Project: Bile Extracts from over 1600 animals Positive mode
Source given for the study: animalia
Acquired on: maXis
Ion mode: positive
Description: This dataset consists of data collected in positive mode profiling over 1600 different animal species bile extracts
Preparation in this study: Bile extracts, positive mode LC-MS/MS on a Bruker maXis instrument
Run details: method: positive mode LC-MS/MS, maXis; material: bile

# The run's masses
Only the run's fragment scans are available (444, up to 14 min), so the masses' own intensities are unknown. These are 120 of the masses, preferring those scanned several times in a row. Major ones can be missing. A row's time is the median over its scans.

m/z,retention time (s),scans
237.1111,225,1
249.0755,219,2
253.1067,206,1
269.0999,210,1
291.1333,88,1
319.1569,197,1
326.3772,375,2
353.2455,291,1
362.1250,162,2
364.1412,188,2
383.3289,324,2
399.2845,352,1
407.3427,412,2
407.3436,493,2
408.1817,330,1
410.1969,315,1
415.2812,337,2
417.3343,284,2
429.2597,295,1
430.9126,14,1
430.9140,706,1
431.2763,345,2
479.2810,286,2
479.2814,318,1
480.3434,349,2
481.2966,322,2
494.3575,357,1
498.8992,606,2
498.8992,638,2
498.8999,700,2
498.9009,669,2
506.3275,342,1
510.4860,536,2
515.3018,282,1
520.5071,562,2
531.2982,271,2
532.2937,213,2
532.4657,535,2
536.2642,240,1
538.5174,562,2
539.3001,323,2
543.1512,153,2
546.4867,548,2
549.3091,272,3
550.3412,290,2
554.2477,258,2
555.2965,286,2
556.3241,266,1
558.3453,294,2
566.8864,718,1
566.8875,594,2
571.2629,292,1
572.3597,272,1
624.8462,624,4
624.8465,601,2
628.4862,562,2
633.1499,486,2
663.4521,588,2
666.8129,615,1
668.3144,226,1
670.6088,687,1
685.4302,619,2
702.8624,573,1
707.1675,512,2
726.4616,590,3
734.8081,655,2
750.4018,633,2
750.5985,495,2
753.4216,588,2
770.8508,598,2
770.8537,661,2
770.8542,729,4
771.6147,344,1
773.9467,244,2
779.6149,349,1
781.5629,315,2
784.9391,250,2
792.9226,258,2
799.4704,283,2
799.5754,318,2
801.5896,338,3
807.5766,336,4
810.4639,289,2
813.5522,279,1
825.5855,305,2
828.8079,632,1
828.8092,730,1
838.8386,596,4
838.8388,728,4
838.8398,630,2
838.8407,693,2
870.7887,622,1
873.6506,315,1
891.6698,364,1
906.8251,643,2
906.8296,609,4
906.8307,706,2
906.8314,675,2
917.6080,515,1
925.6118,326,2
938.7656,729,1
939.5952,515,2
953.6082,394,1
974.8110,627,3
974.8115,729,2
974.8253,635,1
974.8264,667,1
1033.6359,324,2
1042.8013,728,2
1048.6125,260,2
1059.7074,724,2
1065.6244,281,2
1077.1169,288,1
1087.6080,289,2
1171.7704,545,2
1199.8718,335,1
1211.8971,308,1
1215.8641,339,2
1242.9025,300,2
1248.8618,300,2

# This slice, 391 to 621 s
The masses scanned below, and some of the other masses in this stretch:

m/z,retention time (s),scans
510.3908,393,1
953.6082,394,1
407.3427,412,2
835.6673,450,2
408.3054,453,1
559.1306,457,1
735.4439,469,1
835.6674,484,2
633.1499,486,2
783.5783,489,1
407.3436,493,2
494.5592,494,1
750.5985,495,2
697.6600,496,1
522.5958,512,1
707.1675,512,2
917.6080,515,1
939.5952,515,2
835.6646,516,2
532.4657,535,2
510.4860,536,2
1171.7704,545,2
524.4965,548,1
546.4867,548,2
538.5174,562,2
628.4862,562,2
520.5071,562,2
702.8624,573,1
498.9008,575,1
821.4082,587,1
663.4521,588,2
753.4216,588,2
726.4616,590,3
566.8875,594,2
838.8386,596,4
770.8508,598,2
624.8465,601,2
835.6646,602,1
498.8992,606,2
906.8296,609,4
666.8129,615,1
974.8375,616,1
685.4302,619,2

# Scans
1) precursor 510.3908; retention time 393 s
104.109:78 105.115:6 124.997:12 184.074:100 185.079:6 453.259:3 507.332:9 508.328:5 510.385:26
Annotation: [M+H]+ of C26H56NO6P. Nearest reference: LPC O-18:0; the fit is partial. Class: ether lysophosphatidylcholine.
Annotated peaks:
- 104.109 = C5H14NO+

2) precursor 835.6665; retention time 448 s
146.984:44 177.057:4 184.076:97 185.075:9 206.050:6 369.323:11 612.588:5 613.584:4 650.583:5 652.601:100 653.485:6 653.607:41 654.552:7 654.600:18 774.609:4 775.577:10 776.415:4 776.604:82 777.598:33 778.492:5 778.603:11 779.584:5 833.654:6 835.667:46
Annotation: The ion is C47H93N2NaO6P+. Class: Sphingolipids.
Annotated peaks:
- 146.984 = C4H4O4P+
- 777.598 = C43H83N2NaO6P+ loss of C4H10
- 835.667 = C47H93N2NaO6P+ (precursor)

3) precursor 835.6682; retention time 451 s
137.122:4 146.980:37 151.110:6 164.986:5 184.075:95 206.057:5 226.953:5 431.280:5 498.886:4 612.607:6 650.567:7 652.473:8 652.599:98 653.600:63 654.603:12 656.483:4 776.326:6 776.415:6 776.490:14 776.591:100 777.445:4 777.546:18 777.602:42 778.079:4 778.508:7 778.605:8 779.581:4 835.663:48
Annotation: The ion is C47H93N2NaO6P+. Class: Sphingolipids.
Annotated peaks:
- 151.110 = C8H16NaO+
- 652.473 = C35H68NNaO6P+
- 776.591 = C44H84NNaO6P+ loss of C3H9N
- 835.663 = C47H93N2NaO6P+ (precursor)

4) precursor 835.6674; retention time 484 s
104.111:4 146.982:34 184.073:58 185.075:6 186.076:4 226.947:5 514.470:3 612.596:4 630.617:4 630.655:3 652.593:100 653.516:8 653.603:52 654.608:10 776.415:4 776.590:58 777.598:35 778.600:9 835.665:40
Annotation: Lipid SM 42:2;O2 (C47H93N2O6P, [M+Na]+); chains and positions are not fixed.
Annotated peaks:
- 776.590 = C44H84NNaO6P+ loss of C3H9N
- 777.598 = C43H83N2NaO6P+ loss of C4H10
- 835.665 = C47H93N2NaO6P+ (precursor)

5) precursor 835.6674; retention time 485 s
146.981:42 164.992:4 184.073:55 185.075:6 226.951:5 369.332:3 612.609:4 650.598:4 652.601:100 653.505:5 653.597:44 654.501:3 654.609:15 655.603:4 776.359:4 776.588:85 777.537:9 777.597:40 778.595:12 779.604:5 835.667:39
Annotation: Lipid SM 42:2;O2 (C47H93N2O6P, [M+Na]+); chains and positions are not fixed.
Annotated peaks:
- 776.588 = C44H84NNaO6P+ loss of C3H9N
- 777.597 = C43H83N2NaO6P+ loss of C4H10
- 779.604 = C43H85N2NaO6P+ loss of C4H8
- 835.667 = C47H93N2NaO6P+ (precursor)

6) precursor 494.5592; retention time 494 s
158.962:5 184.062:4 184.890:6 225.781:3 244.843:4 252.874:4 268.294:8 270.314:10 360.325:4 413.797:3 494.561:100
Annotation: Ion formula probably C34H72N+. This scan alone may not settle the call.

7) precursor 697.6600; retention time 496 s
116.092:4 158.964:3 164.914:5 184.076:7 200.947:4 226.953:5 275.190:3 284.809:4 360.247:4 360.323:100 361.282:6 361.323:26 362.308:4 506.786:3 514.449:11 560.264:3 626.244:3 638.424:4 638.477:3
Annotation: The ion is C44H86N2NaO2+.
Annotated peaks:
- 362.308 = C23H40NO2+

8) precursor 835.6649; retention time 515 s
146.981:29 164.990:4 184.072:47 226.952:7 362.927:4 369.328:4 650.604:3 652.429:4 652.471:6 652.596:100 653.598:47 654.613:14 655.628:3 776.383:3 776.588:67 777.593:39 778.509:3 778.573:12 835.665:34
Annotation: Lipid SM 42:2;O2 (C47H93N2O6P, [M+Na]+); chains and positions are not fixed.
Annotated peaks:
- 652.471 = C35H68NNaO6P+
- 776.588 = C44H84NNaO6P+ loss of C3H9N
- 777.593 = C43H83N2NaO6P+ loss of C4H10
- 835.665 = C47H93N2NaO6P+ (precursor)

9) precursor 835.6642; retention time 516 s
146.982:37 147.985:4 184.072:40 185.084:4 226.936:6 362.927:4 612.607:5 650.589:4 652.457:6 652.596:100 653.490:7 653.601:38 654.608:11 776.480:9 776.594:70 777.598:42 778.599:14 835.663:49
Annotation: Lipid SM 42:2;O2 (C47H93N2O6P, [M+Na]+); chains and positions are not fixed.
Annotated peaks:
- 776.594 = C44H84NNaO6P+ loss of C3H9N
- 777.598 = C43H83N2NaO6P+ loss of C4H10
- 835.663 = C47H93N2NaO6P+ (precursor)

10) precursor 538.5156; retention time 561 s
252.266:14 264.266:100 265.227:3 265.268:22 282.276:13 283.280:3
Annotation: Lipid: Cer 18:1;O2/16:0 (C34H67NO3, [M+H]+).
Annotated peaks:
- 264.266 = C18H34N+

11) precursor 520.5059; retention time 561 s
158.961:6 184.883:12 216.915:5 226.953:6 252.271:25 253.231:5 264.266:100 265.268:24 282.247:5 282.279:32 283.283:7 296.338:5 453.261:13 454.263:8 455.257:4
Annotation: Comes out with scan 10, and together they fit one molecule, C34H67NO3, as [M+H]+ there and [M+H-H2O]+ here. ceramide; Cer 18:1;O2/16:0; C34H67NO3; [M+H-H2O]+.
Annotated peaks:
- 252.271 = C17H34N+
- 264.266 = C18H34N+
- 282.279 = C18H36NO+

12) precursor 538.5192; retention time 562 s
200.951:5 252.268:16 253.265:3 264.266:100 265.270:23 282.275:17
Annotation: Lipid Cer 18:1;O2/16:0 (C34H67NO3, [M+H]+), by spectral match. Class: ceramide.
Annotated peaks:
- 252.268 = C17H34N+
- 264.266 = C18H34N+

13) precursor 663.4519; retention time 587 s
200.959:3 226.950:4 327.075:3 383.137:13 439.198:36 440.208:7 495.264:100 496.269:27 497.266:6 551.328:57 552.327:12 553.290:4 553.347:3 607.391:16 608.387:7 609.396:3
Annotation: [M+H]+, C42H63O4P, CC(C)(C)c1ccc(OP(=O)(Oc2ccc(C(C)(C)C)cc2C(C)(C)C)Oc2ccc(C(C)(C)C)cc2C(C)(C)C)c(C(C)(C)C)c1, Tris(2,4-di-tert-butylphenyl)phosphate [level 2]. Class: Organic acids and derivatives > Organic phosphoric acids and derivatives.
Annotated peaks:
- 327.075 = C18H16O4P+
- 495.264 = C30H40O4P+
- 551.328 = C34H48O4P+
- 607.391 = C38H56O4P+ loss of C4H8

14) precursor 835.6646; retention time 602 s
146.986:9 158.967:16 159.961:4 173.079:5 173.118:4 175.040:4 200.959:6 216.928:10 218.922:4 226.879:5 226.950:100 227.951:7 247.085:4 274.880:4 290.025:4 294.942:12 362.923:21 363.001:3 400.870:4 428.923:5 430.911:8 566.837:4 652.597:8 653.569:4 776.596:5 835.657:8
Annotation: Ion formula probably C47H93N2NaO6P+. This scan alone may not settle the call.

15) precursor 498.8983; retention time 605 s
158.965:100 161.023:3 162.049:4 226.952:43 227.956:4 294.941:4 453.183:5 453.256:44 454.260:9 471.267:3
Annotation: Reads as salt cluster ion.

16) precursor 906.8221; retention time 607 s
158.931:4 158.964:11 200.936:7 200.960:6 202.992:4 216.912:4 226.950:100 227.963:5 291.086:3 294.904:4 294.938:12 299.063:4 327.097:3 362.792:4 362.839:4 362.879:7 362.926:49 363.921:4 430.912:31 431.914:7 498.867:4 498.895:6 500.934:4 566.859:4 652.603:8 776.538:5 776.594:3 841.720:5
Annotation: Reads as salt cluster ion. This scan alone may not settle the call.

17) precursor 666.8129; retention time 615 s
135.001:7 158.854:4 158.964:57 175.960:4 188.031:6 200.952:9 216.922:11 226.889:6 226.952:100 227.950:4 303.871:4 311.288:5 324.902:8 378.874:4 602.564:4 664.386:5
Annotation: Reads as inorganic or metal-containing ion.

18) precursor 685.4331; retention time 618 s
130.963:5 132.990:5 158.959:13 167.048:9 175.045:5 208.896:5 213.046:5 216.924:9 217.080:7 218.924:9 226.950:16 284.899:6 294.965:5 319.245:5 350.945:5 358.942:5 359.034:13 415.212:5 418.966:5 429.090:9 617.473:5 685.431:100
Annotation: Reads as siloxane background ion. This scan alone may not settle the call.

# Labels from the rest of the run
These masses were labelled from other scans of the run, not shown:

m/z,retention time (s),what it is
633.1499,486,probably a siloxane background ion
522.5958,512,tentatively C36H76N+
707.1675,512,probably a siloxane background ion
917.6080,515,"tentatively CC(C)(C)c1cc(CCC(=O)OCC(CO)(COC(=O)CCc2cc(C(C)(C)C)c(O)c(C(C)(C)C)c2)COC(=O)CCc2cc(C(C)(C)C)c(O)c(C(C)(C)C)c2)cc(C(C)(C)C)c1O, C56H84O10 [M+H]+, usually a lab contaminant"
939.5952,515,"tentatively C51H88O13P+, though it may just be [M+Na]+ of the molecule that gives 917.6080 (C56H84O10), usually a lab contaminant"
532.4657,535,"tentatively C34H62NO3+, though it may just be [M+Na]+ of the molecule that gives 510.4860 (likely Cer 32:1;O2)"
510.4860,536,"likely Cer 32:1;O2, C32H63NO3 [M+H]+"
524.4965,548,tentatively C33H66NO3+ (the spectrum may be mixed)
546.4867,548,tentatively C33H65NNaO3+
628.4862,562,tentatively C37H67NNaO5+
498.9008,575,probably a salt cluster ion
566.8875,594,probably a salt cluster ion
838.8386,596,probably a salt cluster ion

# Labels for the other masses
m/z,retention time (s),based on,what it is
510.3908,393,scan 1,"tentatively LPC O-18:0 or an isomer, C26H56NO6P [M+H]+"
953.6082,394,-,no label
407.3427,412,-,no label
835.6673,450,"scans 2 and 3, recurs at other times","C47H93N2NaO6P+ (perhaps background, or a peak's tail)"
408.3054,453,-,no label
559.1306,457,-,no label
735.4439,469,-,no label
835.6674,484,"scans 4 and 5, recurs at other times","SM 42:2;O2, C47H93N2O6P [M+Na]+ (perhaps background, or a peak's tail)"
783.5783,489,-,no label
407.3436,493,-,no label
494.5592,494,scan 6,tentatively C34H72N+
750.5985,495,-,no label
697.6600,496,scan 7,C44H86N2NaO2+
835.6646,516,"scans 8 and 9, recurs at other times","SM 42:2;O2, C47H93N2O6P [M+Na]+ (perhaps background, or a peak's tail)"
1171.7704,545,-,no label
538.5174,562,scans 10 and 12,"Cer 18:1;O2/16:0, C34H67NO3 [M+H]+"
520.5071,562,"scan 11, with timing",probably [M+H-H2O]+ of the molecule that gives 538.5174 (Cer 18:1;O2/16:0)
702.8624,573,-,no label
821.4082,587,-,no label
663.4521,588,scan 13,"putatively Tris(2,4-di-tert-butylphenyl)phosphate, C42H63O4P [M+H]+, usually a lab contaminant"
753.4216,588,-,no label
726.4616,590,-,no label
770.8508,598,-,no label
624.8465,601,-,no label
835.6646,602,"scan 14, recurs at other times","tentatively C47H93N2NaO6P+ (perhaps background, or a peak's tail)"
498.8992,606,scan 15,probably a salt cluster ion
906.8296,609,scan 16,probably a salt cluster ion
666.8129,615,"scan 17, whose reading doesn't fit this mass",no label
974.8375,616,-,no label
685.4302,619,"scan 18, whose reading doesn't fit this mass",no label

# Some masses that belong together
- At 562 s, 2 masses probably come from one molecule, Cer 18:1;O2/16:0 (C34H67NO3): 538.5174 [M+H]+ and 520.5071 [M+H-H2O]+.